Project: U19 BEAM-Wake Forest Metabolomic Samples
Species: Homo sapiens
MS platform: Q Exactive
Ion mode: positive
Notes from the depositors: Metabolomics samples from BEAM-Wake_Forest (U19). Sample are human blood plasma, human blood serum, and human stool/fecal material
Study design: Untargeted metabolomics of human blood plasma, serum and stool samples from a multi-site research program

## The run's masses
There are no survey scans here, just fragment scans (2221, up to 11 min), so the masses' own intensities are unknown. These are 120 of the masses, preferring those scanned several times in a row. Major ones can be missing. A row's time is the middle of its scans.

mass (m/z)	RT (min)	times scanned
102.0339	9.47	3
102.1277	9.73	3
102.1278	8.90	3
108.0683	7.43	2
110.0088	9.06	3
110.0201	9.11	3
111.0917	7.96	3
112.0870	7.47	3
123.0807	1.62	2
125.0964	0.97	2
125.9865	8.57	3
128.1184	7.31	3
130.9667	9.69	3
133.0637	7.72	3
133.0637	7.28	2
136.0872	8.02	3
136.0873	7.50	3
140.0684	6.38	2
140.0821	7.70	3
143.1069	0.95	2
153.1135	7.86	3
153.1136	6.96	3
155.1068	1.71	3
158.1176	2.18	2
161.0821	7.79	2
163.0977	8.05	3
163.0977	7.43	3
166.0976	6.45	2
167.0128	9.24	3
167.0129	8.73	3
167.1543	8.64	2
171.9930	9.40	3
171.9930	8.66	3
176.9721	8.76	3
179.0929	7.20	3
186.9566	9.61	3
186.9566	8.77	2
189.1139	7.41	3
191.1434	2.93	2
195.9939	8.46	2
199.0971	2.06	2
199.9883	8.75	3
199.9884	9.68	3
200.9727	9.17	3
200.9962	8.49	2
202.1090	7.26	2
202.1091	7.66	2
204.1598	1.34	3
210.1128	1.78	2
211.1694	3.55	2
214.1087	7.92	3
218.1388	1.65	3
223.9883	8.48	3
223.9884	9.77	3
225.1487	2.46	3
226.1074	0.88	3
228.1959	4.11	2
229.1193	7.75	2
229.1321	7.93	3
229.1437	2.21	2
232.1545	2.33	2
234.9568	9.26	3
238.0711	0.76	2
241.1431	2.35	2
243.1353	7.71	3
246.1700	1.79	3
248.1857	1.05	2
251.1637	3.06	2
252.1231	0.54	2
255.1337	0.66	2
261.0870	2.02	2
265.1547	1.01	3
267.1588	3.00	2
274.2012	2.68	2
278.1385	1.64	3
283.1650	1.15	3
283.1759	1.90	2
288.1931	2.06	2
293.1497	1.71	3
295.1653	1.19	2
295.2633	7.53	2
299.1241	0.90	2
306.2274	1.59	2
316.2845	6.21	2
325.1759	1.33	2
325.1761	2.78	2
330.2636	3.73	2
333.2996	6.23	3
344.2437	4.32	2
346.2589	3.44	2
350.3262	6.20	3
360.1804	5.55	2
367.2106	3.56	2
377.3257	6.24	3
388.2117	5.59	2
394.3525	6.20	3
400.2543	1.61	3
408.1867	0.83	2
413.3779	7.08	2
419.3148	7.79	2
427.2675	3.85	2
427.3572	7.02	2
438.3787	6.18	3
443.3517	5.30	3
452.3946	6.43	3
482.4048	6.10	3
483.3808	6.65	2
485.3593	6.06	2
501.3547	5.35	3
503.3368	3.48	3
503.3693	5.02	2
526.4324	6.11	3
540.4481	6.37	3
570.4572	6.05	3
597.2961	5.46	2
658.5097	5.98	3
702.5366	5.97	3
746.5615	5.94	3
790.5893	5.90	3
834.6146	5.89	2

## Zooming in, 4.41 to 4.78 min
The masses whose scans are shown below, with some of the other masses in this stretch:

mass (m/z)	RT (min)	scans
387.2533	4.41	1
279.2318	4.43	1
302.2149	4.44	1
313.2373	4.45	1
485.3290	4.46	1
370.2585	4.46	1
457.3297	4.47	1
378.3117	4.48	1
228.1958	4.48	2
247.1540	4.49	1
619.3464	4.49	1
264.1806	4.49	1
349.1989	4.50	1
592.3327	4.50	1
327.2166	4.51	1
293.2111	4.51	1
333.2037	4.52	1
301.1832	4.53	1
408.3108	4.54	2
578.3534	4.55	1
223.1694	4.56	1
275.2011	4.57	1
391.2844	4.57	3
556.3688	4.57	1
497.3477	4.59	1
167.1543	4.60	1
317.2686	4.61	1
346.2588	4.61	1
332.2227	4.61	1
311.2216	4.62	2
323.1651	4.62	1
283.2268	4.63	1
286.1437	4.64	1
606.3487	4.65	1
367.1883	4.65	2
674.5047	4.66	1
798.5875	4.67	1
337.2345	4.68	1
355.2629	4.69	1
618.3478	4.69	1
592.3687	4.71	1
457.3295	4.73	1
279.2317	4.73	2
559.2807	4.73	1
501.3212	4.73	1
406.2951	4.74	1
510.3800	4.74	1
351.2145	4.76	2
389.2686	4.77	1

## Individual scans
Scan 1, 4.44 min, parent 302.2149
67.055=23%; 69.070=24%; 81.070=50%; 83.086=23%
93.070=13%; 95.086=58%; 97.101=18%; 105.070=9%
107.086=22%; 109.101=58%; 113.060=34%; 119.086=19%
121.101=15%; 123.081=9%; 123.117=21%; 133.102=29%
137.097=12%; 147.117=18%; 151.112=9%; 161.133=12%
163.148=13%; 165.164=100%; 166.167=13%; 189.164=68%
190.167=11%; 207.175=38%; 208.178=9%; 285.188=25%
Best ion formula, uncertain: C16H32NO2S+.
Peak formulas, by exact mass: m/z 285.188 C16H29O2S+ (loss of NH3); m/z 207.175 C14H23O+; m/z 189.164 C14H21+; m/z 165.164 C12H21+ (loss of C4H11NO2S); m/z 163.148 C12H19+; m/z 161.133 C12H17+; m/z 151.112 C10H15O+; m/z 147.117 C11H15+; m/z 137.097 C9H13O+; m/z 133.102 C10H13+; m/z 123.117 C9H15+ (loss of C7H17NO2S); m/z 123.081 C8H11O+; m/z 121.101 C9H13+; m/z 119.086 C9H11+; m/z 113.060 C6H9O2+ (loss of C10H23NS); m/z 109.101 C8H13+ (loss of C8H19NO2S); m/z 107.086 C8H11+; m/z 105.070 C8H9+; m/z 97.101 C7H13+; m/z 95.086 C7H11+; m/z 93.070 C7H9+; m/z 83.086 C6H11+; m/z 81.070 C6H9+; m/z 69.070 C5H9+; m/z 67.055 C5H7+

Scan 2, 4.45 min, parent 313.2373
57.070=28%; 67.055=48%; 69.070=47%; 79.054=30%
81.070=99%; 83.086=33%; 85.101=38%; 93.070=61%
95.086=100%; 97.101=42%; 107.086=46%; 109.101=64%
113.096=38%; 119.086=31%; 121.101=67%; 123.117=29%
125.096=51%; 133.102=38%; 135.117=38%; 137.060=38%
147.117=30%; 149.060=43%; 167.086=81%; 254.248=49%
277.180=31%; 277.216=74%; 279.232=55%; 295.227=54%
Composition C18H33O4+; not identified further.
Peak formulas, by exact mass: m/z 295.227 C18H31O3+ (loss of H2O); m/z 277.216 C18H29O2+ (loss of 2 H2O); m/z 149.060 C9H9O2+; m/z 147.117 C11H15+; m/z 137.060 C8H9O2+; m/z 135.117 C10H15+ (loss of C8H18O4); m/z 133.102 C10H13+; m/z 125.096 C8H13O+ (loss of C10H20O3); m/z 123.117 C9H15+ (loss of C9H18O4); m/z 121.101 C9H13+ (loss of C9H20O4); m/z 119.086 C9H11+; m/z 113.096 C7H13O+; m/z 109.101 C8H13+; m/z 107.086 C8H11+; m/z 97.101 C7H13+; m/z 95.086 C7H11+; m/z 93.070 C7H9+; m/z 85.101 C6H13+; m/z 83.086 C6H11+; m/z 81.070 C6H9+; m/z 79.054 C6H7+; m/z 69.070 C5H9+; m/z 67.055 C5H7+; m/z 57.070 C4H9+

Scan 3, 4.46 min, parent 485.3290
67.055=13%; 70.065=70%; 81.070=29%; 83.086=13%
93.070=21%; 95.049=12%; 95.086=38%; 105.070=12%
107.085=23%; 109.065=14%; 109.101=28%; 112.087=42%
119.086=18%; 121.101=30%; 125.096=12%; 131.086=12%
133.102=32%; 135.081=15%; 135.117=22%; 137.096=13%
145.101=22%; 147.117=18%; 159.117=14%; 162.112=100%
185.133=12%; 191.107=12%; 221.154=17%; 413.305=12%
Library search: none. Formula: undetermined. Fragments with one fitting formula: 162.112 C7H16NO3+, 159.117 C12H15+, 147.117 C11H15+, 145.101 C11H13+, 137.096 C9H13O+, 135.117 C10H15+, 135.081 C9H11O+, 133.102 C10H13+, 131.086 C10H11+, 125.096 C8H13O+, 121.101 C9H13+, 119.086 C9H11+, 112.087 C5H10N3+, 109.101 C8H13+, 109.065 C7H9O+, 107.085 C8H11+, 105.070 C8H9+, 95.086 C7H11+, 95.049 C6H7O+, 93.070 C7H9+, 83.086 C6H11+, 81.070 C6H9+, 70.065 C4H8N+, 67.055 C5H7+. Commonly read as 70.065 (proline immonium), though other structures fit.

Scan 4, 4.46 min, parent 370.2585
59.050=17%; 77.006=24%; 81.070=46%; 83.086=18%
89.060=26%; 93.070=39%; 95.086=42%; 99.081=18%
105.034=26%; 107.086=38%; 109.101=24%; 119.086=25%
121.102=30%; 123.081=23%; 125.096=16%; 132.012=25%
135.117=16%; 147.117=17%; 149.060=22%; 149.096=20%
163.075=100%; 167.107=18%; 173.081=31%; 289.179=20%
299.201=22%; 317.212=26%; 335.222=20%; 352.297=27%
Ion C20H36NO5+, likely [M+NH4]+ of C20H32O5; structure open.
Peak formulas, by exact mass: m/z 335.222 C20H31O4+ (loss of H2O + NH3); m/z 317.212 C20H29O3+ (loss of 2 H2O + NH3); m/z 299.201 C20H27O2+; m/z 289.179 C18H25O3+; m/z 173.081 C8H13O4+ (loss of C12H23NO); m/z 167.107 C10H15O2+; m/z 163.075 C10H11O2+; m/z 149.096 C10H13O+; m/z 149.060 C9H9O2+; m/z 147.117 C11H15+; m/z 135.117 C10H15+; m/z 125.096 C8H13O+; m/z 123.081 C8H11O+; m/z 121.102 C9H13+; m/z 119.086 C9H11+; m/z 109.101 C8H13+; m/z 107.086 C8H11+; m/z 105.034 C7H5O+; m/z 99.081 C6H11O+; m/z 95.086 C7H11+; m/z 93.070 C7H9+; m/z 83.086 C6H11+; m/z 81.070 C6H9+; m/z 59.050 C3H7O+

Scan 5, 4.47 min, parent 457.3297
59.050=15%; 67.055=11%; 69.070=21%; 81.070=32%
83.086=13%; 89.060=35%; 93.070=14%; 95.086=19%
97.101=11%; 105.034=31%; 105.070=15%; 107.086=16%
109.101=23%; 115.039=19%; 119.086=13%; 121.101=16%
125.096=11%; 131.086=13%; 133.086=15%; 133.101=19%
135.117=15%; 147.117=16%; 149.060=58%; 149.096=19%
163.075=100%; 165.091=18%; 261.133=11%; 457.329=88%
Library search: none. Formula: undetermined. Fragments with one fitting formula: 149.096 C10H13O+, 147.117 C11H15+, 135.117 C10H15+, 133.101 C10H13+, 133.086 C6H13O3+, 131.086 C10H11+, 125.096 C8H13O+, 121.101 C9H13+, 119.086 C9H11+, 115.039 C5H7O3+, 109.101 C8H13+, 107.086 C8H11+, 105.070 C8H9+, 97.101 C7H13+, 95.086 C7H11+, 93.070 C7H9+, 89.060 C4H9O2+, 83.086 C6H11+, 81.070 C6H9+, 69.070 C5H9+, 67.055 C5H7+, 59.050 C3H7O+. Commonly read as 133.086 (polyethylene glycol unit), 89.060 (polyethylene glycol unit), though other structures fit.

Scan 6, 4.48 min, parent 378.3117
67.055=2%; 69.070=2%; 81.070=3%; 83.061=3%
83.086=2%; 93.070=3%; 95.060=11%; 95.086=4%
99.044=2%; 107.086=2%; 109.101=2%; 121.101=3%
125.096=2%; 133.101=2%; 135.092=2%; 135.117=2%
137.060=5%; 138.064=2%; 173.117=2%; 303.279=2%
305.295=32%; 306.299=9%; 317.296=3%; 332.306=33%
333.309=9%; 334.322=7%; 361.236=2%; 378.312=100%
Ion C22H40N3O2+, likely [M+H]+ of C22H39N3O2; structure open.
Peak formulas, by exact mass: m/z 378.312 C22H40N3O2+ precursor; m/z 334.322 C21H40N3+ (loss of CO2); m/z 332.306 C21H38N3+ (loss of CH2O2); m/z 317.296 C21H37N2+ (loss of CH3NO2); m/z 305.295 C20H37N2+ (loss of C2H3NO2); m/z 303.279 C20H35N2+ (loss of C2H5NO2); m/z 137.060 C8H9O2+; m/z 135.117 C10H15+; m/z 135.092 C8H11N2+; m/z 133.101 C10H13+; m/z 125.096 C8H13O+; m/z 121.101 C9H13+; m/z 109.101 C8H13+; m/z 107.086 C8H11+; m/z 99.044 C5H7O2+; m/z 95.086 C7H11+; m/z 95.060 C5H7N2+; m/z 93.070 C7H9+; m/z 83.086 C6H11+; m/z 83.061 C4H7N2+; m/z 81.070 C6H9+; m/z 69.070 C5H9+; m/z 67.055 C5H7+

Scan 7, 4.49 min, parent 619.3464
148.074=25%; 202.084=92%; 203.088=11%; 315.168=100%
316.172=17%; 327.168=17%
Likely Stercobilinogen, CCC1C(=O)NC(Cc2[nH]c(Cc3[nH]c(CC4NC(=O)C(C)C4CC)c(C)c3CCC(=O)O)c(CCC(=O)O)c2C)C1C (C33H48N4O6, [M+Na]+).
Possible structures for C33H48N4O6 [M+Na]+ (probability): 77% Stercobilinogen, CCC1C(=O)NC(Cc2[nH]c(Cc3[nH]c(CC4NC(=O)C(C)C4CC)c(C)c3CCC(=O)O)c(CCC(=O)O)c2C)C1C; 23% not listed
Peak formulas, by exact mass: m/z 315.168 C16H24N2NaO3+; m/z 202.084 C10H13NNaO2+; m/z 148.074 C7H11NNaO+

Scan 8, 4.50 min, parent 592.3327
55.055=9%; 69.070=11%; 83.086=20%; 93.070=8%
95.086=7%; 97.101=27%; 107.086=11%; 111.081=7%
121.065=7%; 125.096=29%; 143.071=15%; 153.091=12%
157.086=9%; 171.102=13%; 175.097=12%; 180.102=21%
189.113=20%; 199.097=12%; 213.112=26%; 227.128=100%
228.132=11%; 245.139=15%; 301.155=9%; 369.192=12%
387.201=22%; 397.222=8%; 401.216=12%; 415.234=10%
Composition C28H50NO12+; not identified further.
Peak formulas, by exact mass: m/z 415.234 C21H35O8+ (loss of C7H15NO4); m/z 397.222 C21H33O7+ (loss of C7H17NO5); m/z 387.201 C19H31O8+; m/z 369.192 C19H29O7+; m/z 245.139 C12H21O5+; m/z 227.128 C12H19O4+; m/z 213.112 C11H17O4+; m/z 199.097 C10H15O4+; m/z 189.113 C9H17O4+; m/z 180.102 C10H14NO2+; m/z 175.097 C8H15O4+; m/z 171.102 C9H15O3+; m/z 157.086 C8H13O3+; m/z 153.091 C9H13O2+; m/z 143.071 C7H11O3+; m/z 125.096 C8H13O+; m/z 121.065 C8H9O+; m/z 111.081 C7H11O+; m/z 107.086 C8H11+; m/z 97.101 C7H13+; m/z 95.086 C7H11+; m/z 93.070 C7H9+; m/z 83.086 C6H11+; m/z 69.070 C5H9+; m/z 55.055 C4H7+

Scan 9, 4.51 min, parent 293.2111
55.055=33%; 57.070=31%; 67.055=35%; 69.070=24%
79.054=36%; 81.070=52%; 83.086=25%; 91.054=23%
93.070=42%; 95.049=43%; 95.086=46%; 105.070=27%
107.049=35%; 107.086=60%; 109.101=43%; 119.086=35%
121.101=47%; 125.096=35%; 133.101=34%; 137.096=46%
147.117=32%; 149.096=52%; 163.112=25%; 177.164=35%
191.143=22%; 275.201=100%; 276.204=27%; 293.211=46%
Composition C18H29O3+; not identified further.
Peak formulas, by exact mass: m/z 293.211 C18H29O3+ precursor; m/z 275.201 C18H27O2+ (loss of H2O); m/z 191.143 C13H19O+ (loss of C5H10O2); m/z 177.164 C13H21+ (loss of C5H8O3); m/z 163.112 C11H15O+ (loss of C7H14O2); m/z 149.096 C10H13O+ (loss of C8H16O2); m/z 147.117 C11H15+ (loss of C7H14O3); m/z 137.096 C9H13O+ (loss of C9H16O2); m/z 133.101 C10H13+ (loss of C8H16O3); m/z 125.096 C8H13O+ (loss of C10H16O2); m/z 121.101 C9H13+ (loss of C9H16O3); m/z 119.086 C9H11+ (loss of C9H18O3); m/z 109.101 C8H13+ (loss of C10H16O3); m/z 107.086 C8H11+ (loss of C10H18O3); m/z 107.049 C7H7O+ (loss of C11H22O2); m/z 105.070 C8H9+ (loss of C10H20O3); m/z 95.086 C7H11+ (loss of C11H18O3); m/z 95.049 C6H7O+ (loss of C12H22O2); m/z 93.070 C7H9+; m/z 91.054 C7H7+; m/z 83.086 C6H11+; m/z 81.070 C6H9+; m/z 79.054 C6H7+; m/z 69.070 C5H9+; m/z 67.055 C5H7+; m/z 57.070 C4H9+; m/z 55.055 C4H7+

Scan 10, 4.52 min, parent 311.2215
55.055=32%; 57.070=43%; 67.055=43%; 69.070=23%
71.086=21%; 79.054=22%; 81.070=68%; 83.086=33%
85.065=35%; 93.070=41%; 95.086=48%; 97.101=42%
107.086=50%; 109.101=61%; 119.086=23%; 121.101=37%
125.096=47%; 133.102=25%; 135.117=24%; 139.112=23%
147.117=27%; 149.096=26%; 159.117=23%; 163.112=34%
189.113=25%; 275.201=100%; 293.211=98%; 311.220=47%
Composition C18H31O4+; not identified further.
Peak formulas, by exact mass: m/z 311.220 C18H31O4+ precursor; m/z 293.211 C18H29O3+ (loss of H2O); m/z 275.201 C18H27O2+ (loss of 2 H2O); m/z 189.113 C9H17O4+ (loss of C9H14); m/z 163.112 C11H15O+ (loss of C7H16O3); m/z 159.117 C12H15+; m/z 149.096 C10H13O+ (loss of C8H18O3); m/z 147.117 C11H15+ (loss of C7H16O4); m/z 139.112 C9H15O+ (loss of C9H16O3); m/z 135.117 C10H15+ (loss of C8H16O4); m/z 133.102 C10H13+ (loss of C8H18O4); m/z 125.096 C8H13O+ (loss of C10H18O3); m/z 121.101 C9H13+ (loss of C9H18O4); m/z 119.086 C9H11+ (loss of C9H20O4); m/z 109.101 C8H13+; m/z 107.086 C8H11+; m/z 97.101 C7H13+; m/z 95.086 C7H11+; m/z 93.070 C7H9+; m/z 85.065 C5H9O+; m/z 83.086 C6H11+; m/z 81.070 C6H9+; m/z 79.054 C6H7+; m/z 71.086 C5H11+; m/z 69.070 C5H9+; m/z 67.055 C5H7+; m/z 57.070 C4H9+; m/z 55.055 C4H7+

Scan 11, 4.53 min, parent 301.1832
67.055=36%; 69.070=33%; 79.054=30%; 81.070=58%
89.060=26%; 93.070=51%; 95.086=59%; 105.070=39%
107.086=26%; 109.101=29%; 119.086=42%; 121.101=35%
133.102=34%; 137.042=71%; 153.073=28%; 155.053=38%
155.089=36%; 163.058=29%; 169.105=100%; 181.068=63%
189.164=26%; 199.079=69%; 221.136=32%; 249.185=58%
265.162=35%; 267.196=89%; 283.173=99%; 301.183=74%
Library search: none. Formula: undetermined. Losses from the precursor: H2O to 283.173, H2S to 267.196, 2 H2O to 265.162. Fragments with one fitting formula: 121.101 C9H13+, 109.101 C8H13+, 107.086 C8H11+, 95.086 C7H11+, 93.070 C7H9+, 89.060 C4H9O2+, 81.070 C6H9+, 79.054 C6H7+, 69.070 C5H9+, 67.055 C5H7+. Commonly read as 89.060 (polyethylene glycol unit), though other structures fit.

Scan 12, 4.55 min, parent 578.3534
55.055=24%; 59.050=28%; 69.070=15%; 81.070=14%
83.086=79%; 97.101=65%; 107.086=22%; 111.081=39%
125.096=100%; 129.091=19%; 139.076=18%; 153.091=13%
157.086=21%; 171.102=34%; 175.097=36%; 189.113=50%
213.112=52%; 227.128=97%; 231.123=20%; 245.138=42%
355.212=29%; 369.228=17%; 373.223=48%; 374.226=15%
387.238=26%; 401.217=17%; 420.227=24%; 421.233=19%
Best ion formula, uncertain: C28H52NO11+.
Peak formulas, by exact mass: m/z 401.217 C20H33O8+ (loss of C8H19NO3); m/z 387.238 C20H35O7+ (loss of C8H17NO4); m/z 373.223 C19H33O7+; m/z 369.228 C20H33O6+; m/z 355.212 C19H31O6+; m/z 245.138 C12H21O5+; m/z 231.123 C11H19O5+; m/z 227.128 C12H19O4+; m/z 213.112 C11H17O4+; m/z 189.113 C9H17O4+; m/z 175.097 C8H15O4+; m/z 171.102 C9H15O3+; m/z 157.086 C8H13O3+; m/z 153.091 C9H13O2+; m/z 139.076 C8H11O2+; m/z 129.091 C7H13O2+; m/z 125.096 C8H13O+; m/z 111.081 C7H11O+; m/z 107.086 C8H11+; m/z 97.101 C7H13+; m/z 83.086 C6H11+; m/z 81.070 C6H9+; m/z 69.070 C5H9+; m/z 59.050 C3H7O+; m/z 55.055 C4H7+

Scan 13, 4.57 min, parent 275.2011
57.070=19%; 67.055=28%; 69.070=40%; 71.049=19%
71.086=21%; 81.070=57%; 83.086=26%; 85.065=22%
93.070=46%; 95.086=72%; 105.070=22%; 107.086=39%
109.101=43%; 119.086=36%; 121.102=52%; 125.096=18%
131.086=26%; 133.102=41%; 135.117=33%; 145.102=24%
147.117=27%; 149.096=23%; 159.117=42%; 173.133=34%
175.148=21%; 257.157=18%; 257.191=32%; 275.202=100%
Composition C18H27O2+; not identified further.
Peak formulas, by exact mass: m/z 275.202 C18H27O2+ precursor; m/z 257.191 C18H25O+ (loss of H2O); m/z 175.148 C13H19+ (loss of C5H8O2); m/z 173.133 C13H17+ (loss of C5H10O2); m/z 159.117 C12H15+ (loss of C6H12O2); m/z 149.096 C10H13O+ (loss of C8H14O); m/z 147.117 C11H15+ (loss of C7H12O2); m/z 145.102 C11H13+ (loss of C7H14O2); m/z 135.117 C10H15+ (loss of C8H12O2); m/z 133.102 C10H13+ (loss of C8H14O2); m/z 131.086 C10H11+ (loss of C8H16O2); m/z 125.096 C8H13O+ (loss of C10H14O); m/z 121.102 C9H13+ (loss of C9H14O2); m/z 119.086 C9H11+ (loss of C9H16O2); m/z 109.101 C8H13+ (loss of C10H14O2); m/z 107.086 C8H11+ (loss of C10H16O2); m/z 105.070 C8H9+ (loss of C10H18O2); m/z 95.086 C7H11+ (loss of C11H16O2); m/z 93.070 C7H9+ (loss of C11H18O2); m/z 85.065 C5H9O+ (loss of C13H18O); m/z 83.086 C6H11+ (loss of C12H16O2); m/z 81.070 C6H9+ (loss of C12H18O2); m/z 71.086 C5H11+; m/z 71.049 C4H7O+; m/z 69.070 C5H9+; m/z 67.055 C5H7+; m/z 57.070 C4H9+

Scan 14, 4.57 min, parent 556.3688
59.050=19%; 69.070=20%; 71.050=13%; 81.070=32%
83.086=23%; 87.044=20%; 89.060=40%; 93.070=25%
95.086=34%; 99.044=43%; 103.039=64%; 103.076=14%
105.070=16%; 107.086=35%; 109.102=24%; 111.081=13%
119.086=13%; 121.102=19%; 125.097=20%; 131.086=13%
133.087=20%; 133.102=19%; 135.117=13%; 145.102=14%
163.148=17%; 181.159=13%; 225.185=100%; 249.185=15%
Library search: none. Formula candidates: C26H54NO11+, score 0.65. Top candidate: [M+NH4]+ of C26H50O11. Assuming C26H54NO11+: peaks explained: 249.185 C16H25O2+, 225.185 C14H25O2+, 181.159 C12H21O+, 163.148 C12H19+, 145.102 C11H13+, 135.117 C10H15+, 133.102 C10H13+, 133.087 C6H13O3+, 131.086 C10H11+, 125.097 C8H13O+, 121.102 C9H13+, 119.086 C9H11+, 111.081 C7H11O+, 109.102 C8H13+, 107.086 C8H11+, 105.070 C8H9+, 103.076 C5H11O2+, 103.039 C4H7O3+, 99.044 C5H7O2+, 95.086 C7H11+, 93.070 C7H9+, 89.060 C4H9O2+, 87.044 C4H7O2+, 83.086 C6H11+, 81.070 C6H9+, 71.050 C4H7O+, 69.070 C5H9+, 59.050 C3H7O+.

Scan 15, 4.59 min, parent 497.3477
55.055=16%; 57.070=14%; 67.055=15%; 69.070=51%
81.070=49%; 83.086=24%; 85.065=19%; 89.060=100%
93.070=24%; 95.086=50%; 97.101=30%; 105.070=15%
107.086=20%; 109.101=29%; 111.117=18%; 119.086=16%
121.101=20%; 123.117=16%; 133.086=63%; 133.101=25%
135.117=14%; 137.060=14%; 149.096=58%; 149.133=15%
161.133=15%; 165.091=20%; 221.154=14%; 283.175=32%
Best ion formula, uncertain: C28H49O7+. Another ion of the same compound would help confirm this.
Peak formulas, by exact mass: m/z 283.175 C12H27O7+; m/z 221.154 C14H21O2+; m/z 165.091 C10H13O2+; m/z 161.133 C12H17+; m/z 149.133 C11H17+; m/z 149.096 C10H13O+; m/z 137.060 C8H9O2+; m/z 135.117 C10H15+; m/z 133.101 C10H13+; m/z 123.117 C9H15+; m/z 121.101 C9H13+; m/z 119.086 C9H11+; m/z 111.117 C8H15+; m/z 109.101 C8H13+; m/z 107.086 C8H11+; m/z 105.070 C8H9+; m/z 97.101 C7H13+; m/z 95.086 C7H11+; m/z 93.070 C7H9+; m/z 85.065 C5H9O+; m/z 83.086 C6H11+; m/z 81.070 C6H9+; m/z 69.070 C5H9+; m/z 67.055 C5H7+; m/z 57.070 C4H9+; m/z 55.055 C4H7+

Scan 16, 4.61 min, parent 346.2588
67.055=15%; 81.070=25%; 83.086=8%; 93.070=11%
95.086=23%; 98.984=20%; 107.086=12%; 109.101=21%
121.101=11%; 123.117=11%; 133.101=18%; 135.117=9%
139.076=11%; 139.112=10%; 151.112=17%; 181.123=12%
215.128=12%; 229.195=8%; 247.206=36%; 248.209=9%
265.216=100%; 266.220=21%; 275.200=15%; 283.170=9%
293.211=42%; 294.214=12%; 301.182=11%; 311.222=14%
Ion C18H36NO5+, likely [M+NH4]+ of C18H32O5; structure open.
Peak formulas, by exact mass: m/z 311.222 C18H31O4+ (loss of H2O + NH3); m/z 293.211 C18H29O3+ (loss of 2 H2O + NH3); m/z 275.200 C18H27O2+; m/z 265.216 C17H29O2+; m/z 247.206 C17H27O+; m/z 229.195 C17H25+; m/z 215.128 C11H19O4+ (loss of C7H17NO); m/z 181.123 C11H17O2+; m/z 151.112 C10H15O+; m/z 139.112 C9H15O+; m/z 139.076 C8H11O2+; m/z 135.117 C10H15+; m/z 133.101 C10H13+; m/z 123.117 C9H15+; m/z 121.101 C9H13+; m/z 109.101 C8H13+; m/z 107.086 C8H11+; m/z 95.086 C7H11+; m/z 93.070 C7H9+; m/z 83.086 C6H11+; m/z 81.070 C6H9+; m/z 67.055 C5H7+

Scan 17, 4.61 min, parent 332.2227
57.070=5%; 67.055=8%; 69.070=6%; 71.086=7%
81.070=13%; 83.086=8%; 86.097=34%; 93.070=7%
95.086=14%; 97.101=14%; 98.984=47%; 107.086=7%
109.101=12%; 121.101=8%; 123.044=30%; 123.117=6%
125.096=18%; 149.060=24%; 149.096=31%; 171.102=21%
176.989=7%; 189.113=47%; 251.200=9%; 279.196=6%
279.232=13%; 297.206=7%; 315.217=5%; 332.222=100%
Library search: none. Formula: undetermined. Fragments with one fitting formula: 171.102 C9H15O3+, 149.096 C10H13O+, 125.096 C8H13O+, 123.117 C9H15+, 123.044 C7H7O2+, 121.101 C9H13+, 109.101 C8H13+, 107.086 C8H11+, 97.101 C7H13+, 95.086 C7H11+, 93.070 C7H9+, 86.097 C5H12N+, 83.086 C6H11+, 81.070 C6H9+, 71.086 C5H11+, 69.070 C5H9+, 67.055 C5H7+, 57.070 C4H9+. Commonly read as 86.097 (leucine or isoleucine immonium), though other structures fit.

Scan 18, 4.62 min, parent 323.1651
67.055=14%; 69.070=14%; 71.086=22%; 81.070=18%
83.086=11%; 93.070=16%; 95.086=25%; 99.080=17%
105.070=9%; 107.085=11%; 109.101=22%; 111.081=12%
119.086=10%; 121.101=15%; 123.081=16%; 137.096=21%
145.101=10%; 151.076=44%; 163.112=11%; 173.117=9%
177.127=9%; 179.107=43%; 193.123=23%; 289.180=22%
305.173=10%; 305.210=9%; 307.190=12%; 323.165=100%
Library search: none. Formula candidates: C21H23O3+, score 0.33. Fragments with one fitting formula: 173.117 C9H17O3+, 163.112 C11H15O+, 145.101 C11H13+, 137.096 C9H13O+, 123.081 C8H11O+, 121.101 C9H13+, 119.086 C9H11+, 111.081 C7H11O+, 109.101 C8H13+, 107.085 C8H11+, 105.070 C8H9+, 99.080 C6H11O+, 95.086 C7H11+, 93.070 C7H9+, 83.086 C6H11+, 81.070 C6H9+, 71.086 C5H11+, 69.070 C5H9+, 67.055 C5H7+.

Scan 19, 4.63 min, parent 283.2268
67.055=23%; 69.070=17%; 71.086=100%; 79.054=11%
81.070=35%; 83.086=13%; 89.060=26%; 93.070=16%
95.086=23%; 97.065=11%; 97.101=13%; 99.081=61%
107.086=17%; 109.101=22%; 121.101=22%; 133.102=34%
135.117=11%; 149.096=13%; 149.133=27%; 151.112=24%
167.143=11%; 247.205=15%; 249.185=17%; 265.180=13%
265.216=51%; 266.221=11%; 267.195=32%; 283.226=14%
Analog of FA 18:2;O; mass difference -14.0157, -CH2. So [M+H]+ of C17H30O3. Likely change: one CH2 fewer (demethylated form or lower homolog). Treat the relationship as a lead only.
Peak formulas, by exact mass: m/z 283.226 C17H31O3+ precursor; m/z 265.216 C17H29O2+ (loss of H2O); m/z 247.205 C17H27O+ (loss of 2 H2O); m/z 167.143 C11H19O+ (loss of C6H12O2); m/z 151.112 C10H15O+ (loss of C7H16O2); m/z 149.133 C11H17+ (loss of C6H14O3); m/z 149.096 C10H13O+; m/z 135.117 C10H15+ (loss of C7H16O3); m/z 133.102 C10H13+; m/z 121.101 C9H13+ (loss of C8H18O3); m/z 109.101 C8H13+ (loss of C9H18O3); m/z 107.086 C8H11+ (loss of C9H20O3); m/z 99.081 C6H11O+ (loss of C11H20O2); m/z 97.101 C7H13+ (loss of C10H18O3); m/z 97.065 C6H9O+ (loss of C11H22O2); m/z 95.086 C7H11+ (loss of C10H20O3); m/z 93.070 C7H9+ (loss of C10H22O3); m/z 83.086 C6H11+; m/z 81.070 C6H9+; m/z 79.054 C6H7+; m/z 71.086 C5H11+; m/z 69.070 C5H9+; m/z 67.055 C5H7+

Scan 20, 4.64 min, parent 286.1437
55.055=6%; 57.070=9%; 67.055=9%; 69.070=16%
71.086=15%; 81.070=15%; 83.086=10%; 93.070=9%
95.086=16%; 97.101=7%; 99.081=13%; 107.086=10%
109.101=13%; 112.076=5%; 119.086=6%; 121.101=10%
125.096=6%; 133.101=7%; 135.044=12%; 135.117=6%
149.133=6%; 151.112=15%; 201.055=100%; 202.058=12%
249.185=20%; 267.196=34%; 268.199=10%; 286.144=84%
Composition C17H20NO3+; not identified further.
Peak formulas, by exact mass: m/z 286.144 C17H20NO3+ precursor; m/z 201.055 C12H9O3+ (loss of C5H11N); m/z 151.112 C10H15O+ (loss of C7H5NO2); m/z 149.133 C11H17+ (loss of C6H3NO3); m/z 135.117 C10H15+ (loss of C7H5NO3); m/z 135.044 C8H7O2+ (loss of C9H13NO); m/z 133.101 C10H13+ (loss of C7H7NO3); m/z 125.096 C8H13O+ (loss of C9H7NO2); m/z 121.101 C9H13+ (loss of C8H7NO3); m/z 119.086 C9H11+ (loss of C8H9NO3); m/z 112.076 C6H10NO+ (loss of C11H10O2); m/z 109.101 C8H13+ (loss of C9H7NO3); m/z 107.086 C8H11+ (loss of C9H9NO3); m/z 99.081 C6H11O+ (loss of C11H9NO2); m/z 97.101 C7H13+ (loss of C10H7NO3); m/z 95.086 C7H11+ (loss of C10H9NO3); m/z 93.070 C7H9+ (loss of C10H11NO3); m/z 83.086 C6H11+; m/z 81.070 C6H9+; m/z 71.086 C5H11+; m/z 69.070 C5H9+; m/z 67.055 C5H7+; m/z 57.070 C4H9+; m/z 55.055 C4H7+

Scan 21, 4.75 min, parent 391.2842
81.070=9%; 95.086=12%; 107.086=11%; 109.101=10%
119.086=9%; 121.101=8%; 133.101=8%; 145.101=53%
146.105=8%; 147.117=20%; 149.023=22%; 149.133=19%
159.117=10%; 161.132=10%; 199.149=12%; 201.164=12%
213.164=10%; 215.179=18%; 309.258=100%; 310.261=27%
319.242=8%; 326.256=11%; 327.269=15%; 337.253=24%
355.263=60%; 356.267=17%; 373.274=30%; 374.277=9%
Level 2: 12-Ketolithocholic acid | C24H38O4 | [M+H]+ | CC(CCC(=O)O)C1CCC2C3CCC4CC(O)CCC4(C)C3CC(=O)C12C.
Peak formulas, by exact mass: m/z 373.274 C24H37O3+ (loss of H2O); m/z 355.263 C24H35O2+ (loss of 2 H2O); m/z 337.253 C24H33O+ (loss of 3 H2O); m/z 327.269 C23H35O+ (loss of CH2O2 + H2O); m/z 319.242 C24H31+; m/z 309.258 C23H33+; m/z 215.179 C16H23+ (loss of C8H16O4); m/z 213.164 C16H21+ (loss of C8H18O4); m/z 201.164 C15H21+ (loss of C9H18O4); m/z 199.149 C15H19+ (loss of C9H20O4); m/z 161.132 C12H17+; m/z 159.117 C12H15+; m/z 149.133 C11H17+; m/z 147.117 C11H15+; m/z 145.101 C11H13+; m/z 133.101 C10H13+; m/z 121.101 C9H13+; m/z 119.086 C9H11+; m/z 109.101 C8H13+; m/z 107.086 C8H11+; m/z 95.086 C7H11+; m/z 81.070 C6H9+

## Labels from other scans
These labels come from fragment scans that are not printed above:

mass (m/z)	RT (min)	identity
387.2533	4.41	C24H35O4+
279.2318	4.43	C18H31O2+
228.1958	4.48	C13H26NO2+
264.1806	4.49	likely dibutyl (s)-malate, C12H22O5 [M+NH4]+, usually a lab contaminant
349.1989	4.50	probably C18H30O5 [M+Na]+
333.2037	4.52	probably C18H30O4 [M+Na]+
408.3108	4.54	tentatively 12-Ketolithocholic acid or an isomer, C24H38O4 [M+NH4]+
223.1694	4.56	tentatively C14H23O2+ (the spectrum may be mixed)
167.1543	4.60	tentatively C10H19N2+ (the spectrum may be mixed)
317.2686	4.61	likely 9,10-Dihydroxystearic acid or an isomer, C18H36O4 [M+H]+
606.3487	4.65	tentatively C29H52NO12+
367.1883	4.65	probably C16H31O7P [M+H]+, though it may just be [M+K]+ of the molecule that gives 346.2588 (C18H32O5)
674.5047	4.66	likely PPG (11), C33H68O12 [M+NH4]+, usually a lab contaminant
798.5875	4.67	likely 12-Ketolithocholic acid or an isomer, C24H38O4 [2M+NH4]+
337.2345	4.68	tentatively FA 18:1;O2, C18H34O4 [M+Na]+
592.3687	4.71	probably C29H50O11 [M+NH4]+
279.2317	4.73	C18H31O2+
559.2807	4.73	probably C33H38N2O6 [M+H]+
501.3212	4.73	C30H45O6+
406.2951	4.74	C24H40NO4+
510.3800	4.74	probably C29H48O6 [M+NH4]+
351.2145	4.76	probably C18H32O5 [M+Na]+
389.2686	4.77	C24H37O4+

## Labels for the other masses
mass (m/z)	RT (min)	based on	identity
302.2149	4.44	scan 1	tentatively C16H32NO2S+
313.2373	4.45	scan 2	C18H33O4+
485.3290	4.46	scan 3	unknown
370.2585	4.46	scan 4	probably C20H32O5 [M+NH4]+
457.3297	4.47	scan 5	unknown
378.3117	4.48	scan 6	probably C22H39N3O2 [M+H]+
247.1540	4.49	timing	probably [M+H]+ of the molecule that gives 264.1806 (likely dibutyl (s)-malate), usually a lab contaminant
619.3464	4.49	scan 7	likely Stercobilinogen, C33H48N4O6 [M+Na]+
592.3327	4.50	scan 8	C28H50NO12+
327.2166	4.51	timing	probably [M+H]+ of the molecule that gives 349.1989 (C18H30O5)
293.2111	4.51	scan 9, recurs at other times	C18H29O3+ (perhaps background, or a peak's tail)
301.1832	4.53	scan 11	unknown
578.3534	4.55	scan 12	tentatively C28H52NO11+
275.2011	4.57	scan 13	C18H27O2+
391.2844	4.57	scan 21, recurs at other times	putatively 12-Ketolithocholic acid, C24H38O4 [M+H]+ (perhaps background, or a peak's tail)
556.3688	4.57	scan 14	unknown
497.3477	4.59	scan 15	tentatively C28H49O7+
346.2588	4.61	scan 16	probably C18H32O5 [M+NH4]+
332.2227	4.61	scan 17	unknown
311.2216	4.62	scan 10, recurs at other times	C18H31O4+ (perhaps background, or a peak's tail)
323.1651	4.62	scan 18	unknown
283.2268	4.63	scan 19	probably C17H30O3 [M+H]+
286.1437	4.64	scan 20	C17H20NO3+
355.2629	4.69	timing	probably [M+H-2H2O]+ of the molecule that gives 798.5875 (likely 12-Ketolithocholic acid or an isomer)
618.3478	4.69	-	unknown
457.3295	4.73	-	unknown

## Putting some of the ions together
- At 4.49 min, 2 masses probably come from one molecule, likely dibutyl (s)-malate (C12H22O5), usually a lab contaminant: 264.1806 [M+NH4]+ and 247.1540 [M+H]+.
- At 4.50 min, 2 masses probably come from one molecule, C18H30O5: 349.1989 [M+Na]+ and 327.2166 [M+H]+.
- At 4.67 min, 2 masses probably come from one molecule, likely 12-Ketolithocholic acid or an isomer (C24H38O4): 798.5875 [2M+NH4]+ and 355.2629 [M+H-2H2O]+.